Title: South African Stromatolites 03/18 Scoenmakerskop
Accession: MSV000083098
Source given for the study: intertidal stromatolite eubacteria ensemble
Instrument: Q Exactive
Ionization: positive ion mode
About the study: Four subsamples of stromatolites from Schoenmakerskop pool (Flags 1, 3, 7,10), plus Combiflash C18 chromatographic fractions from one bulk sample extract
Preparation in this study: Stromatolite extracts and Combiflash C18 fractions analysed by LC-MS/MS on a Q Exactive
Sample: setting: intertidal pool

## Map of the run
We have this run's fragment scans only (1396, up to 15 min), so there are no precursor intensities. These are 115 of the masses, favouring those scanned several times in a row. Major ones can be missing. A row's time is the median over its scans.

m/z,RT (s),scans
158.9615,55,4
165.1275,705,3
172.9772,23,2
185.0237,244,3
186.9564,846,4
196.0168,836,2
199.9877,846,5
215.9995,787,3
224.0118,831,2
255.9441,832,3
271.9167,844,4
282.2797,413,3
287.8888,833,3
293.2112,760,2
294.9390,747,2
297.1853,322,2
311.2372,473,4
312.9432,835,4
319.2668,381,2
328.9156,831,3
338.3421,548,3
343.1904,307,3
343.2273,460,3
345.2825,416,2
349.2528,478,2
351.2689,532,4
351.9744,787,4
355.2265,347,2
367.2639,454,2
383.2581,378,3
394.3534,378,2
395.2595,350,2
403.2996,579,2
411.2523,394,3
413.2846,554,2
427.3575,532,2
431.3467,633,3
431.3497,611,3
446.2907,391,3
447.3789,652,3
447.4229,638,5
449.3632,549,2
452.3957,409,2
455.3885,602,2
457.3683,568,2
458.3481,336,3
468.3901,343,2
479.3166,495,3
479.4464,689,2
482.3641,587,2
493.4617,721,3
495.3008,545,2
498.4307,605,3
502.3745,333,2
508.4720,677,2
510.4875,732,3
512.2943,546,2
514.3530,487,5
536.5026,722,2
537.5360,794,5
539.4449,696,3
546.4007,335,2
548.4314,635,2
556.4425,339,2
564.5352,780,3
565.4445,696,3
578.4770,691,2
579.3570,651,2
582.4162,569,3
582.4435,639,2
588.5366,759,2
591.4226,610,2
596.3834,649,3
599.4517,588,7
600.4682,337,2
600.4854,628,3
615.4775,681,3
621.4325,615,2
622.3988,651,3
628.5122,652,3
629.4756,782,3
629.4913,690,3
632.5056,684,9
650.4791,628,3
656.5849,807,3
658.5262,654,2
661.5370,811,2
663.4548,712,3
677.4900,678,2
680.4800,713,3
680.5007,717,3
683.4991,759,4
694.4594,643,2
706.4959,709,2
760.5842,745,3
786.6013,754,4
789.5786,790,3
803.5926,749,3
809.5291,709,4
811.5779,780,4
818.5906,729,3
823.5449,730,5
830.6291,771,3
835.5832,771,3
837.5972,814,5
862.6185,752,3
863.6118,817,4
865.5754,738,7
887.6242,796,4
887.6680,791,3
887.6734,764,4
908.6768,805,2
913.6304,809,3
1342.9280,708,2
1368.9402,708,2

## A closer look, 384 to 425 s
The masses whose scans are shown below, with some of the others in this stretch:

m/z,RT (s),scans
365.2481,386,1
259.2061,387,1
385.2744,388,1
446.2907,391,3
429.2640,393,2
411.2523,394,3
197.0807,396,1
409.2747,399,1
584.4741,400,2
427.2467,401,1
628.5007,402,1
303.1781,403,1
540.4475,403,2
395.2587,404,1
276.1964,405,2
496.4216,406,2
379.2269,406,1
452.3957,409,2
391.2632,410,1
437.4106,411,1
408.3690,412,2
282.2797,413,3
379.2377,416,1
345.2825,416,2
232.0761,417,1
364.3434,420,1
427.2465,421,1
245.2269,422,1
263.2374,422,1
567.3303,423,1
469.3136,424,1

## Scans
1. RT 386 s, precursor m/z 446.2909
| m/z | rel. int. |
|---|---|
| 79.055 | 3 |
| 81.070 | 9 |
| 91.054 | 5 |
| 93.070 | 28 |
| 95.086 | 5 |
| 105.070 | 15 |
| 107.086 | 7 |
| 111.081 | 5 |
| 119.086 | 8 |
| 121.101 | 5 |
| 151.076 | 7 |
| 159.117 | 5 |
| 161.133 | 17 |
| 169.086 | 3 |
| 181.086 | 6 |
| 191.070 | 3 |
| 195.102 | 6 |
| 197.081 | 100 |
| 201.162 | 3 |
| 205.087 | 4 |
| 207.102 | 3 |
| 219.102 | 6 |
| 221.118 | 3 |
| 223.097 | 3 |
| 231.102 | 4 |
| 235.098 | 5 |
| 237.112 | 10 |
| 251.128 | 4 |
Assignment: Ion formula C26H40NO5+; adduct and structure open.
Peak formulas, by exact mass:
- 237.112 C13H17O4+
- 235.098 C13H15O4+
- 231.102 C14H15O3+
- 219.102 C13H15O3+
- 197.081 C10H13O4+
- 195.102 C11H15O3+
- 181.086 C10H13O3+
- 161.133 C12H17+
- 159.117 C12H15+
- 151.076 C9H11O2+
- 119.086 C9H11+
- 111.081 C7H11O+
- 107.086 C8H11+
- 105.070 C8H9+
- 95.086 C7H11+
- 93.070 C7H9+
- 91.054 C7H7+
- 81.070 C6H9+

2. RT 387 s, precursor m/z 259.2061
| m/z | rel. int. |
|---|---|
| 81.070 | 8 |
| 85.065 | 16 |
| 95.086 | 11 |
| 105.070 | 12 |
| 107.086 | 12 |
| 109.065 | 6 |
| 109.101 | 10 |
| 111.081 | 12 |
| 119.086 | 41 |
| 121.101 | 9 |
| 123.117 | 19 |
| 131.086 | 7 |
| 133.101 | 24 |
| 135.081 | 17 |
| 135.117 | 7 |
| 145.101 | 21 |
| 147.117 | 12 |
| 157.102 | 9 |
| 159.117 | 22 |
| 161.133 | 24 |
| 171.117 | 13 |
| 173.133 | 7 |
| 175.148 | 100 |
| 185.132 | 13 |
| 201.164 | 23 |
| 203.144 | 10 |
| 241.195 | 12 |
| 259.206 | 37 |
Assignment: Ion formula C18H27O+; adduct and structure open. Class: Prenol lipids.
Peak formulas, by exact mass:
- 259.206 C18H27O+ precursor
- 241.195 C18H25+ (loss of H2O)
- 203.144 C14H19O+ (loss of C4H8)
- 201.164 C15H21+ (loss of C3H6O)
- 185.132 C14H17+ (loss of C4H10O)
- 175.148 C13H19+ (loss of C5H8O)
- 173.133 C13H17+ (loss of C5H10O)
- 171.117 C13H15+ (loss of C5H12O)
- 161.133 C12H17+ (loss of C6H10O)
- 159.117 C12H15+ (loss of C6H12O)
- 157.102 C12H13+ (loss of C6H14O)
- 147.117 C11H15+ (loss of C7H12O)
- 145.101 C11H13+ (loss of C7H14O)
- 135.117 C10H15+ (loss of C8H12O)
- 135.081 C9H11O+ (loss of C9H16)
- 133.101 C10H13+ (loss of C8H14O)
- 131.086 C10H11+ (loss of C8H16O)
- 123.117 C9H15+ (loss of C9H12O)
- 119.086 C9H11+ (loss of C9H16O)
- 111.081 C7H11O+ (loss of C11H16)
- 109.101 C8H13+ (loss of C10H14O)
- 109.065 C7H9O+ (loss of C11H18)
- 107.086 C8H11+ (loss of C10H16O)
- 105.070 C8H9+ (loss of C10H18O)
- 95.086 C7H11+ (loss of C11H16O)
- 85.065 C5H9O+ (loss of C13H18)
- 81.070 C6H9+ (loss of C12H18O)

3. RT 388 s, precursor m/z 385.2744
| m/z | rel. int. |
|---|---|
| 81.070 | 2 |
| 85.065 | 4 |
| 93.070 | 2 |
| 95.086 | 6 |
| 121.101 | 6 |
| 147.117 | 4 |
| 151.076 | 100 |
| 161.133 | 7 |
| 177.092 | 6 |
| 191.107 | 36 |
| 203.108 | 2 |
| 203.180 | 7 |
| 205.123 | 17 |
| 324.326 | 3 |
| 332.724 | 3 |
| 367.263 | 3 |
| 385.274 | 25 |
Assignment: Ion formula C25H37O3+; adduct and structure open.
Peak formulas, by exact mass:
- 385.274 C25H37O3+ precursor
- 205.123 C13H17O2+ (loss of C12H20O)
- 203.180 C15H23+ (loss of C10H14O3)
- 191.107 C12H15O2+ (loss of C13H22O)
- 177.092 C11H13O2+
- 161.133 C12H17+
- 151.076 C9H11O2+
- 95.086 C7H11+

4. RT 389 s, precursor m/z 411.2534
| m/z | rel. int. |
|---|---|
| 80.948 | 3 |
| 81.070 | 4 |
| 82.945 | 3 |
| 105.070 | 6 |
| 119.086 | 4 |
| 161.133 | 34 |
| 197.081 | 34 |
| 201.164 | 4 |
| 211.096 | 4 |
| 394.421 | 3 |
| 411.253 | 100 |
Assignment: Ion formula C26H35O4+; adduct and structure open.
Peak formulas, by exact mass:
- 411.253 C26H35O4+ precursor
- 211.096 C11H15O4+
- 201.164 C15H21+
- 197.081 C10H13O4+
- 161.133 C12H17+
- 119.086 C9H11+
- 105.070 C8H9+
- 81.070 C6H9+

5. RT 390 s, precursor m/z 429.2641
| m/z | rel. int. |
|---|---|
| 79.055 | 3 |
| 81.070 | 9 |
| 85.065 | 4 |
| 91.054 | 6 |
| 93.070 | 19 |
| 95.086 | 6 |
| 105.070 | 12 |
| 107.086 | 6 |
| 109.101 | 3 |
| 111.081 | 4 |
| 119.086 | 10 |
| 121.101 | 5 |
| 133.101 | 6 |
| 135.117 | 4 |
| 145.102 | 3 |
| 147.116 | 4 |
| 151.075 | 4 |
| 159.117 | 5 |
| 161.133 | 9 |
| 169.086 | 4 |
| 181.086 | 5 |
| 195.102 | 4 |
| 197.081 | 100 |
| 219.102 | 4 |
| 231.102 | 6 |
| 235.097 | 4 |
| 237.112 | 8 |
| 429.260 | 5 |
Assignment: Ion formula C26H37O5+; adduct and structure open. Class: Prenol lipids.
Peak formulas, by exact mass:
- 429.260 C26H37O5+ precursor
- 237.112 C13H17O4+ (loss of C13H20O)
- 235.097 C13H15O4+ (loss of C13H22O)
- 231.102 C14H15O3+ (loss of C12H22O2)
- 197.081 C10H13O4+
- 181.086 C10H13O3+
- 169.086 C9H13O3+
- 161.133 C12H17+
- 159.117 C12H15+
- 151.075 C9H11O2+
- 135.117 C10H15+
- 133.101 C10H13+
- 119.086 C9H11+
- 111.081 C7H11O+
- 107.086 C8H11+
- 105.070 C8H9+
- 95.086 C7H11+
- 93.070 C7H9+
- 91.054 C7H7+
- 81.070 C6H9+

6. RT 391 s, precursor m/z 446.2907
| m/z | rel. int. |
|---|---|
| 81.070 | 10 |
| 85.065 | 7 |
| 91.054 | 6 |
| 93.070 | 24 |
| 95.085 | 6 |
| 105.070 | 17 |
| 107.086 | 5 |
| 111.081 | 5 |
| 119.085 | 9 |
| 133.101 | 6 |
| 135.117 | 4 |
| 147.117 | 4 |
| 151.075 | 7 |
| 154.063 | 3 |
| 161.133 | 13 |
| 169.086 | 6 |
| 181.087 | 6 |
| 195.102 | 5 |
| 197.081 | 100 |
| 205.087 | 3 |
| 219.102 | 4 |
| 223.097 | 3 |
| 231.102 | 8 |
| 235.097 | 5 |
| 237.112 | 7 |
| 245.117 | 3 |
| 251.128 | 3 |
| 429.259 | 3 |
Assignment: Ion formula C26H40NO5+; adduct and structure open.
Peak formulas, by exact mass:
- 237.112 C13H17O4+
- 235.097 C13H15O4+
- 231.102 C14H15O3+
- 219.102 C13H15O3+
- 197.081 C10H13O4+
- 195.102 C11H15O3+
- 181.087 C10H13O3+
- 169.086 C9H13O3+
- 161.133 C12H17+
- 151.075 C9H11O2+
- 147.117 C11H15+
- 135.117 C10H15+
- 133.101 C10H13+
- 119.085 C9H11+
- 111.081 C7H11O+
- 107.086 C8H11+
- 105.070 C8H9+
- 95.085 C7H11+
- 93.070 C7H9+
- 91.054 C7H7+
- 85.065 C5H9O+
- 81.070 C6H9+

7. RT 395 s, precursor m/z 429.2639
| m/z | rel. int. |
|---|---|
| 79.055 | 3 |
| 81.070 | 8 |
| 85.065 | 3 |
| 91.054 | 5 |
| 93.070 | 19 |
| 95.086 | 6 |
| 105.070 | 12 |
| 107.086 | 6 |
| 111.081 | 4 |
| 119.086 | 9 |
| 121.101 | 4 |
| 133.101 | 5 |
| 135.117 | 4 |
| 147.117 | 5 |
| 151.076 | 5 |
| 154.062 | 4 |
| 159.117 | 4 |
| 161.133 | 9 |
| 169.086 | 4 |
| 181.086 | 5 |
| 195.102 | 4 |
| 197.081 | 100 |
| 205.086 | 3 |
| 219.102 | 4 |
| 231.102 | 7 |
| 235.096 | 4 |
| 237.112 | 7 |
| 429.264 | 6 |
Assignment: Ion formula C26H37O5+; adduct and structure open.
Peak formulas, by exact mass:
- 429.264 C26H37O5+ precursor
- 237.112 C13H17O4+ (loss of C13H20O)
- 231.102 C14H15O3+ (loss of C12H22O2)
- 197.081 C10H13O4+
- 195.102 C11H15O3+
- 181.086 C10H13O3+
- 169.086 C9H13O3+
- 161.133 C12H17+
- 151.076 C9H11O2+
- 147.117 C11H15+
- 133.101 C10H13+
- 119.086 C9H11+
- 107.086 C8H11+
- 105.070 C8H9+
- 95.086 C7H11+
- 93.070 C7H9+
- 91.054 C7H7+
- 81.070 C6H9+

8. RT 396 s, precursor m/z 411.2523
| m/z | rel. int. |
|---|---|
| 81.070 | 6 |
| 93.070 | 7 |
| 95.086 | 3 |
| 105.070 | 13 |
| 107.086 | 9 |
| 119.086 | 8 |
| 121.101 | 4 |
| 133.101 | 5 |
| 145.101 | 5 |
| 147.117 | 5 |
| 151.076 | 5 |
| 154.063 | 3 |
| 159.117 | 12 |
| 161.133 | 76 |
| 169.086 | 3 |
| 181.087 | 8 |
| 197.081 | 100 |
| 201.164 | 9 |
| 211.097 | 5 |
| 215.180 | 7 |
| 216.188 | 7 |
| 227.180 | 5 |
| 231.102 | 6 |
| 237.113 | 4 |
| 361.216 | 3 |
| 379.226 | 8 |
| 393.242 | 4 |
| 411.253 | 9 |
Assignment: Ion formula C26H35O4+; adduct and structure open.
Peak formulas, by exact mass:
- 411.253 C26H35O4+ precursor
- 379.226 C25H31O3+ (loss of CH4O)
- 231.102 C14H15O3+ (loss of C12H20O)
- 227.180 C17H23+ (loss of C9H12O4)
- 215.180 C16H23+ (loss of C10H12O4)
- 211.097 C11H15O4+
- 201.164 C15H21+
- 197.081 C10H13O4+
- 181.087 C10H13O3+
- 161.133 C12H17+
- 159.117 C12H15+
- 151.076 C9H11O2+
- 147.117 C11H15+
- 145.101 C11H13+
- 133.101 C10H13+
- 119.086 C9H11+
- 107.086 C8H11+
- 105.070 C8H9+
- 93.070 C7H9+
- 81.070 C6H9+

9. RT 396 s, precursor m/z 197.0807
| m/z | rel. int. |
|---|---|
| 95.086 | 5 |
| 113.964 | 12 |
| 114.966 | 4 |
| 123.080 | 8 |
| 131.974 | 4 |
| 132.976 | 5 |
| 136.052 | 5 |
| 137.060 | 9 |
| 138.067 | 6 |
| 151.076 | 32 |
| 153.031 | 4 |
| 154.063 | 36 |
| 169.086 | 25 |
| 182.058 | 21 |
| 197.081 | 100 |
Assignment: Ion formula C10H13O4+; adduct and structure open.
Peak formulas, by exact mass:
- 197.081 C10H13O4+ precursor
- 182.058 C9H10O4+•
- 169.086 C9H13O3+ (loss of CO)
- 154.063 C8H10O3+•
- 151.076 C9H11O2+ (loss of CH2O2)
- 138.067 C8H10O2+•
- 137.060 C8H9O2+ (loss of C2H4O2)
- 136.052 C8H8O2+•
- 123.080 C8H11O+ (loss of C2H2O3)
- 95.086 C7H11+ (loss of C3H2O4)

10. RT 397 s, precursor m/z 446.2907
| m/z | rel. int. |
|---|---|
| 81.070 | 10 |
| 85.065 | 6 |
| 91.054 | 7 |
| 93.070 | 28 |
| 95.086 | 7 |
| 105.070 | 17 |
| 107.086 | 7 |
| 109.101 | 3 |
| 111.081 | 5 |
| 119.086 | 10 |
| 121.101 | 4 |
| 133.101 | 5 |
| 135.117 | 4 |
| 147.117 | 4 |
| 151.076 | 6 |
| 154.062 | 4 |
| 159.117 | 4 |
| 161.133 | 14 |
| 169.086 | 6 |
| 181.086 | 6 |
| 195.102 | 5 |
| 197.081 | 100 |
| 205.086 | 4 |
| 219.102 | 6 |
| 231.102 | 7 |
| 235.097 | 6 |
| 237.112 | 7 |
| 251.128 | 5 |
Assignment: Ion formula C26H40NO5+; adduct and structure open.
Peak formulas, by exact mass:
- 251.128 C14H19O4+ (loss of C12H21NO)
- 237.112 C13H17O4+
- 235.097 C13H15O4+
- 231.102 C14H15O3+
- 219.102 C13H15O3+
- 197.081 C10H13O4+
- 195.102 C11H15O3+
- 181.086 C10H13O3+
- 169.086 C9H13O3+
- 161.133 C12H17+
- 151.076 C9H11O2+
- 133.101 C10H13+
- 119.086 C9H11+
- 111.081 C7H11O+
- 107.086 C8H11+
- 105.070 C8H9+
- 95.086 C7H11+
- 93.070 C7H9+
- 91.054 C7H7+
- 85.065 C5H9O+
- 81.070 C6H9+

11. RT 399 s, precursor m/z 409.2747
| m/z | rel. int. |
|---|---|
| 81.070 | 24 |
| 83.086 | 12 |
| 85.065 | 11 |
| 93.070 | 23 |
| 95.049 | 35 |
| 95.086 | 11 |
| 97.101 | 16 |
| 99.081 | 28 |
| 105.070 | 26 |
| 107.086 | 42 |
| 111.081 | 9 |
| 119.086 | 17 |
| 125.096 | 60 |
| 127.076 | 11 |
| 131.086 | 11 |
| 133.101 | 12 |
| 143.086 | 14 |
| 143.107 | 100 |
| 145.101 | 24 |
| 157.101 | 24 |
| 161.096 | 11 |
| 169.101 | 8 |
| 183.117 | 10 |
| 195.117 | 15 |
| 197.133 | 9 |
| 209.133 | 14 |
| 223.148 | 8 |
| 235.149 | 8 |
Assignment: Ion formula probably C27H37O3+.
Peak formulas, by exact mass:
- 235.149 C18H19+ (loss of C9H18O3)
- 223.148 C17H19+ (loss of C10H18O3)
- 209.133 C16H17+
- 197.133 C15H17+
- 195.117 C15H15+
- 183.117 C14H15+
- 169.101 C13H13+
- 161.096 C11H13O+
- 157.101 C12H13+
- 145.101 C11H13+
- 143.107 C8H15O2+
- 143.086 C11H11+
- 133.101 C10H13+
- 131.086 C10H11+
- 127.076 C7H11O2+
- 125.096 C8H13O+
- 119.086 C9H11+
- 111.081 C7H11O+
- 107.086 C8H11+
- 105.070 C8H9+
- 99.081 C6H11O+
- 97.101 C7H13+
- 95.086 C7H11+
- 95.049 C6H7O+
- 93.070 C7H9+
- 85.065 C5H9O+
- 83.086 C6H11+
- 81.070 C6H9+

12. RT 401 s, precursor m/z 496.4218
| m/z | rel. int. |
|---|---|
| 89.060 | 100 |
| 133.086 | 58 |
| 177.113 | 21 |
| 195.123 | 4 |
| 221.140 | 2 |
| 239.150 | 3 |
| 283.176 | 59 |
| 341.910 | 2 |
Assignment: Likely formula C26H54O7 ([M+NH4]+, ion C26H58NO7+). Class: Organooxygen compounds.
Peak formulas, by exact mass:
- 283.176 C12H27O7+

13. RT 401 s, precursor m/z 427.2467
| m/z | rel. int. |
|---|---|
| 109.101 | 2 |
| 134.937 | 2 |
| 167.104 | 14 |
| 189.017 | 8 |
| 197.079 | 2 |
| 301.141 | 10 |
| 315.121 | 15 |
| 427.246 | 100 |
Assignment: Likely formula C24H36O5 ([M+Na]+, ion C24H36NaO5+). Class: Benzene and substituted derivatives.
Peak formulas, by exact mass:
- 427.246 C24H36NaO5+ precursor
- 315.121 C16H20NaO5+ (loss of C8H16)
- 301.141 C16H22NaO4+ (loss of C8H14O)
- 197.079 C8H14NaO4+
- 167.104 C8H16NaO2+
- 109.101 C8H13+
Chance of each structure for C24H36O5 [M+Na]+:
- CCCCC(CC)COC(=O)c1ccccc1C(=O)OCC(CC)CCC(C)=O (in silico) (8%)
- 2-O-octanoyl 1-O-octyl benzene-1,2-dicarboxylate, CCCCCCCCOC(=O)c1ccccc1C(=O)OC(=O)CCCCCCC (5%)
- none of these (87%)

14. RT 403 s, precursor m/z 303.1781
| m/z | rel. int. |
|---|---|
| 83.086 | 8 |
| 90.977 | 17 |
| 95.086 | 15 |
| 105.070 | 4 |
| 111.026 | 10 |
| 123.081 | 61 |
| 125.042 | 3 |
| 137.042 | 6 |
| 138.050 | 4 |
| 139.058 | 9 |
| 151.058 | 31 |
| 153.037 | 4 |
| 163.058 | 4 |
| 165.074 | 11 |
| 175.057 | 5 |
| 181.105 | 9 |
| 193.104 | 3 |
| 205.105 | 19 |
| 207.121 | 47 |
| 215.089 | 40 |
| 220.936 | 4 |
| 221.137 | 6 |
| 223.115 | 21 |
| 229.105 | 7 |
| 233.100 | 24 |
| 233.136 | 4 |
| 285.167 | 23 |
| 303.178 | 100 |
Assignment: Likely formula C19H26OS ([M+H]+, ion C19H27OS+).
Peak formulas, by exact mass:
- 303.178 C19H27OS+ precursor
- 285.167 C19H25S+ (loss of H2O)
- 233.136 C15H21S+ (loss of C4H6O)
- 233.100 C14H17OS+ (loss of C5H10)
- 229.105 C15H17S+ (loss of C4H10O)
- 223.115 C13H19OS+ (loss of C6H8)
- 215.089 C14H15S+ (loss of C5H12O)
- 207.121 C13H19S+ (loss of C6H8O)
- 205.105 C13H17S+ (loss of C6H10O)
- 193.104 C12H17S+ (loss of C7H10O)
- 181.105 C11H17S+ (loss of C8H10O)
- 175.057 C11H11S+ (loss of C8H16O)
- 165.074 C10H13S+ (loss of C9H14O)
- 163.058 C10H11S+ (loss of C9H16O)
- 153.037 C8H9OS+ (loss of C11H18)
- 151.058 C9H11S+ (loss of C10H16O)
- 139.058 C8H11S+ (loss of C11H16O)
- 137.042 C8H9S+ (loss of C11H18O)
- 125.042 C7H9S+ (loss of C12H18O)
- 123.081 C8H11O+ (loss of C11H16S)
- 111.026 C6H7S+ (loss of C13H20O)
- 105.070 C8H9+ (loss of C11H18OS)
- 95.086 C7H11+
- 83.086 C6H11+

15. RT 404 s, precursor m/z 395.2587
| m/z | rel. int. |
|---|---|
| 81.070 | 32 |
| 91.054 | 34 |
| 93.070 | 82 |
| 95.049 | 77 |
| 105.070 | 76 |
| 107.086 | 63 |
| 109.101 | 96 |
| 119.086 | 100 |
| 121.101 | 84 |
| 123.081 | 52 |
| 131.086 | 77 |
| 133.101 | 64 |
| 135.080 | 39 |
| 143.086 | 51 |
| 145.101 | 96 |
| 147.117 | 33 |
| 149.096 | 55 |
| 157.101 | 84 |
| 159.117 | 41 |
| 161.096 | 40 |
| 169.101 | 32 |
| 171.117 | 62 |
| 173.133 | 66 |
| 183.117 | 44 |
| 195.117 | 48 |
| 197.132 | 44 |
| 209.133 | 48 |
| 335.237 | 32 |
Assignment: Ion formula probably C26H35O3+.
Peak formulas, by exact mass:
- 335.237 C24H31O+ (loss of C2H4O2)
- 209.133 C16H17+ (loss of C10H18O3)
- 197.132 C15H17+ (loss of C11H18O3)
- 195.117 C15H15+
- 183.117 C14H15+
- 173.133 C13H17+
- 171.117 C13H15+
- 169.101 C13H13+
- 161.096 C11H13O+
- 159.117 C12H15+
- 157.101 C12H13+
- 149.096 C10H13O+
- 147.117 C11H15+
- 145.101 C11H13+
- 143.086 C11H11+
- 135.080 C9H11O+
- 133.101 C10H13+
- 131.086 C10H11+
- 123.081 C8H11O+
- 119.086 C9H11+
- 109.101 C8H13+
- 107.086 C8H11+
- 105.070 C8H9+
- 95.049 C6H7O+
- 93.070 C7H9+
- 91.054 C7H7+
- 81.070 C6H9+

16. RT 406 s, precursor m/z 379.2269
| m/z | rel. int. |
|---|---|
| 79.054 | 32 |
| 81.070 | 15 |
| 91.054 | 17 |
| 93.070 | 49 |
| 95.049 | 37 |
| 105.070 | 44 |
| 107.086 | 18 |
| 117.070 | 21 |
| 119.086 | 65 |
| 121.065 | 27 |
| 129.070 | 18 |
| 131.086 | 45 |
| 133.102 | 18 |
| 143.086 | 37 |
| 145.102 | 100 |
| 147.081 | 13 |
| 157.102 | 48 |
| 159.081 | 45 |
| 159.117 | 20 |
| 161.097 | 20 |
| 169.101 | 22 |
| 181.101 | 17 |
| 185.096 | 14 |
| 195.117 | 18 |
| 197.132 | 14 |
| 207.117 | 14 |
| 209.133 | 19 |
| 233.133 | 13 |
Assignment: Level 4: C25H30O3 | [M+H]+.
Peak formulas, by exact mass:
- 233.133 C18H17+ (loss of C7H14O3)
- 209.133 C16H17+ (loss of C9H14O3)
- 207.117 C16H15+ (loss of C9H16O3)
- 197.132 C15H17+ (loss of C10H14O3)
- 195.117 C15H15+ (loss of C10H16O3)
- 185.096 C13H13O+ (loss of C12H18O2)
- 181.101 C14H13+ (loss of C11H18O3)
- 169.101 C13H13+
- 161.097 C11H13O+
- 159.117 C12H15+
- 159.081 C11H11O+
- 157.102 C12H13+
- 147.081 C10H11O+
- 145.102 C11H13+
- 143.086 C11H11+
- 133.102 C10H13+
- 131.086 C10H11+
- 129.070 C10H9+
- 121.065 C8H9O+
- 119.086 C9H11+
- 117.070 C9H9+
- 107.086 C8H11+
- 105.070 C8H9+
- 95.049 C6H7O+
- 93.070 C7H9+
- 91.054 C7H7+
- 81.070 C6H9+
- 79.054 C6H7+

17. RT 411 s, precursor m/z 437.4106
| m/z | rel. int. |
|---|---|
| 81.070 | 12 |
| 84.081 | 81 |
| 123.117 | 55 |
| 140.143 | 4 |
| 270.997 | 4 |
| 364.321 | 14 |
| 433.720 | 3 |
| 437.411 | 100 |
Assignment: Likely formula C27H52N2O2 ([M+H]+, ion C27H53N2O2+).
Peak formulas, by exact mass:
- 437.411 C27H53N2O2+ precursor
- 364.321 C23H42NO2+ (loss of C4H11N)
- 140.143 C9H18N+
- 123.117 C9H15+
- 84.081 C5H10N+
- 81.070 C6H9+
Chance of each structure for C27H52N2O2 [M+H]+:
- CCCCCCCCCCCCCCCCC(=O)C(=O)NC1CC(C)(C)NC(C)(C)C1 (in silico) (13%)
- CCCCCCC(O)CC=CCCCCCCCC(=O)NC1CC(C)(C)NC(C)(C)C1 (in silico) (7%)
- none of these (80%)

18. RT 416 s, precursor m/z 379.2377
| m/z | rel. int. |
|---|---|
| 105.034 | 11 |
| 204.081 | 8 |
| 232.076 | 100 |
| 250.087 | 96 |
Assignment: Formula C24H27NO2, ion [M+NH4]+. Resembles Octocrylene (c1cccc(C(=C(C#N)C(=O)OCC(CC)CCCC)c2ccccc2)c1) but not peak for peak; possibly an isomer. Compound class: Benzenoids > Benzene and substituted derivatives.
Peak formulas, by exact mass:
- 250.087 C16H12NO2+ (loss of C8H19N)
- 204.081 C15H10N+ (loss of C9H21NO2)
- 105.034 C7H5O+

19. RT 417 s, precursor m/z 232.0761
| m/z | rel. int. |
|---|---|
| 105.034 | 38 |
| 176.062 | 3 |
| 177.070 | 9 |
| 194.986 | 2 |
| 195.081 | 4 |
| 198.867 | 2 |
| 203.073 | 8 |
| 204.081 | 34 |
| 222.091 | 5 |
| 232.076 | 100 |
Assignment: Ion formula C16H10NO+; adduct and structure open.
Peak formulas, by exact mass:
- 232.076 C16H10NO+ precursor
- 204.081 C15H10N+ (loss of CO)
- 203.073 C15H9N+•
- 177.070 C14H9+ (loss of C2HNO)
- 105.034 C7H5O+ (loss of C9H5N)

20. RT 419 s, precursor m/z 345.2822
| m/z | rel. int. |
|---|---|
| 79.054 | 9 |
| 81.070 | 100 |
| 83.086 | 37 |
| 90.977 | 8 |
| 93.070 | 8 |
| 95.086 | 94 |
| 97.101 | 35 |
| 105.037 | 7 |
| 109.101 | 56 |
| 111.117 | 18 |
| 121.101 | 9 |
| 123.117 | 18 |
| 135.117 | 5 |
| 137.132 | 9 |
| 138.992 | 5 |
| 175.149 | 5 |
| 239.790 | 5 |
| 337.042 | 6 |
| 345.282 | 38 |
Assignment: Formula candidates: C20H41O2S+, score 0.85. Top candidate: [M+H]+ of C20H40O2S. Under C20H41O2S+: peaks explained: 175.149 C13H19+, 137.132 C10H17+, 135.117 C10H15+, 123.117 C9H15+, 111.117 C8H15+, 109.101 C8H13+, 105.037 C4H9OS+, 97.101 C7H13+, 95.086 C7H11+, 93.070 C7H9+, 83.086 C6H11+, 81.070 C6H9+, 79.054 C6H7+.

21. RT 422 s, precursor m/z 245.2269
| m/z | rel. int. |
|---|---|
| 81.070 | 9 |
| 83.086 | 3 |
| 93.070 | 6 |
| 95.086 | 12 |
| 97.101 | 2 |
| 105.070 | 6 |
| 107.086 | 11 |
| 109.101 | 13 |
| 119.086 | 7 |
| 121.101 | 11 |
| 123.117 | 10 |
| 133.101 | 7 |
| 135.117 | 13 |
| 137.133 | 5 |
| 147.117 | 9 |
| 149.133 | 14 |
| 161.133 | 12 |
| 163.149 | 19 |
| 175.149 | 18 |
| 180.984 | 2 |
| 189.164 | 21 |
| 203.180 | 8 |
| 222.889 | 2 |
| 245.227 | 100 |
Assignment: Ion formula C18H29+; adduct and structure open.
Peak formulas, by exact mass:
- 245.227 C18H29+ precursor
- 203.180 C15H23+ (loss of C3H6)
- 189.164 C14H21+ (loss of C4H8)
- 175.149 C13H19+ (loss of C5H10)
- 163.149 C12H19+ (loss of C6H10)
- 161.133 C12H17+ (loss of C6H12)
- 149.133 C11H17+ (loss of C7H12)
- 147.117 C11H15+ (loss of C7H14)
- 137.133 C10H17+ (loss of C8H12)
- 135.117 C10H15+ (loss of C8H14)
- 133.101 C10H13+ (loss of C8H16)
- 123.117 C9H15+ (loss of C9H14)
- 119.086 C9H11+ (loss of C9H18)
- 109.101 C8H13+ (loss of C10H16)
- 107.086 C8H11+ (loss of C10H18)
- 105.070 C8H9+ (loss of C10H20)
- 97.101 C7H13+ (loss of C11H16)
- 95.086 C7H11+ (loss of C11H18)
- 93.070 C7H9+ (loss of C11H20)
- 83.086 C6H11+ (loss of C12H18)
- 81.070 C6H9+ (loss of C12H20)

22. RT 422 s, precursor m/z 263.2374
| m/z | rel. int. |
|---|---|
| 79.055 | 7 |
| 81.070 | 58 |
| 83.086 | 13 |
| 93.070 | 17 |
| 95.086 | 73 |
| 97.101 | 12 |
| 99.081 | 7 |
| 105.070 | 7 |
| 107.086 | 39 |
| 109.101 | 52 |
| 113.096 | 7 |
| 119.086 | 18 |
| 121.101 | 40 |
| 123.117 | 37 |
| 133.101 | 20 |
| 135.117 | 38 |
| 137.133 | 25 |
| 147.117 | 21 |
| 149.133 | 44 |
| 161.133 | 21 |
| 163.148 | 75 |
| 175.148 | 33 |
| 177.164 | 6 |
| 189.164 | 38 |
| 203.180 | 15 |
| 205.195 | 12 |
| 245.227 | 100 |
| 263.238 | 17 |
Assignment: Tentatively the lipid FA 18:2 (C18H32O2, [M+H-H2O]+).
Peak formulas, by exact mass:
- 263.238 C18H31O+ precursor
- 245.227 C18H29+ (loss of H2O)
- 205.195 C15H25+ (loss of C3H6O)
- 203.180 C15H23+ (loss of C3H8O)
- 189.164 C14H21+ (loss of C4H10O)
- 177.164 C13H21+ (loss of C5H10O)
- 175.148 C13H19+ (loss of C5H12O)
- 163.148 C12H19+ (loss of C6H12O)
- 161.133 C12H17+ (loss of C6H14O)
- 149.133 C11H17+ (loss of C7H14O)
- 147.117 C11H15+ (loss of C7H16O)
- 137.133 C10H17+ (loss of C8H14O)
- 135.117 C10H15+ (loss of C8H16O)
- 133.101 C10H13+ (loss of C8H18O)
- 123.117 C9H15+ (loss of C9H16O)
- 119.086 C9H11+ (loss of C9H20O)
- 113.096 C7H13O+ (loss of C11H18)
- 109.101 C8H13+ (loss of C10H18O)
- 107.086 C8H11+ (loss of C10H20O)
- 105.070 C8H9+ (loss of C10H22O)
- 99.081 C6H11O+ (loss of C12H20)
- 97.101 C7H13+ (loss of C11H18O)
- 95.086 C7H11+ (loss of C11H20O)
- 93.070 C7H9+ (loss of C11H22O)
- 83.086 C6H11+ (loss of C12H20O)
- 81.070 C6H9+ (loss of C12H22O)
- 79.055 C6H7+ (loss of C12H24O)

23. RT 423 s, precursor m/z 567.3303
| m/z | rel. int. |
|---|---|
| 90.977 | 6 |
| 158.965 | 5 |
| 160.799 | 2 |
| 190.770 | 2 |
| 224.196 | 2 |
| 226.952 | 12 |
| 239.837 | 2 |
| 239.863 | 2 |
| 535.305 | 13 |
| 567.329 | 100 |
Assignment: Ion formula probably C32H48NaO7+.

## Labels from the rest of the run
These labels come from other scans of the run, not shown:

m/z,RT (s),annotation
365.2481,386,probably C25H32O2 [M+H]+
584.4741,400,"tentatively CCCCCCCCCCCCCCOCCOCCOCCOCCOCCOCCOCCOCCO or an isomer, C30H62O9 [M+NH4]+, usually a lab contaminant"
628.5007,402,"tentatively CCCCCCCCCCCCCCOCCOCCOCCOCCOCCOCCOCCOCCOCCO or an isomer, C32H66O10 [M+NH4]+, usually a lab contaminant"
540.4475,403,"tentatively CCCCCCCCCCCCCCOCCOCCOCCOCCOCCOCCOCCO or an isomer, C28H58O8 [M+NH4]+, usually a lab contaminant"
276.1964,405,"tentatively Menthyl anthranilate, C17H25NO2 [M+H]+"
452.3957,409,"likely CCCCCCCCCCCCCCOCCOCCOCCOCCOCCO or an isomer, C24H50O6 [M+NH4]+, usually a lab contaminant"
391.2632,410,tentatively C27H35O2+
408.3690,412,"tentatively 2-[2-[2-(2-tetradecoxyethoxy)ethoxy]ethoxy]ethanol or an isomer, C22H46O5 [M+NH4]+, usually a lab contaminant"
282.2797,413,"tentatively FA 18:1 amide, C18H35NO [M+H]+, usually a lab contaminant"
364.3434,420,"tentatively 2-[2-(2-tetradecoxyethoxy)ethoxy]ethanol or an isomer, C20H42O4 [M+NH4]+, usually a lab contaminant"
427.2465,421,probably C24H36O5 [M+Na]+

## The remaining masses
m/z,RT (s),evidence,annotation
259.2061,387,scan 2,C18H27O+
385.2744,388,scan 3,C25H37O3+
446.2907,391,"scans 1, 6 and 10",C26H40NO5+
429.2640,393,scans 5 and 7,C26H37O5+
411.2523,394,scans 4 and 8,C26H35O4+
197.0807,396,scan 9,C10H13O4+
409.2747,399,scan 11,tentatively C27H37O3+
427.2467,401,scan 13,probably C24H36O5 [M+Na]+
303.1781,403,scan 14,probably C19H26OS [M+H]+
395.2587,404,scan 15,tentatively C26H35O3+
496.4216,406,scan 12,"probably C26H54O7 [M+NH4]+, in a PEG-type series, so probably a contaminant"
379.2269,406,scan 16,probably C25H30O3 [M+H]+
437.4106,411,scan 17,probably C27H52N2O2 [M+H]+
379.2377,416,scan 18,"tentatively Octocrylene or an isomer, C24H27NO2 [M+NH4]+, usually a lab contaminant"
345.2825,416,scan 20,unlabelled
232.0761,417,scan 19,C16H10NO+
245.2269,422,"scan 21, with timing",probably [M+H-2H2O]+ of the molecule that gives 263.2374 (tentatively FA 18:2)
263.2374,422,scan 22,"tentatively FA 18:2, C18H32O2 [M+H-H2O]+"
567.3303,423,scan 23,tentatively C32H48NaO7+
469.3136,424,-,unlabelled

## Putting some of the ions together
- At 422 s, 2 masses probably come from one molecule, tentatively FA 18:2 (C18H32O2): 263.2374 [M+H-H2O]+ and 245.2269 [M+H-2H2O]+.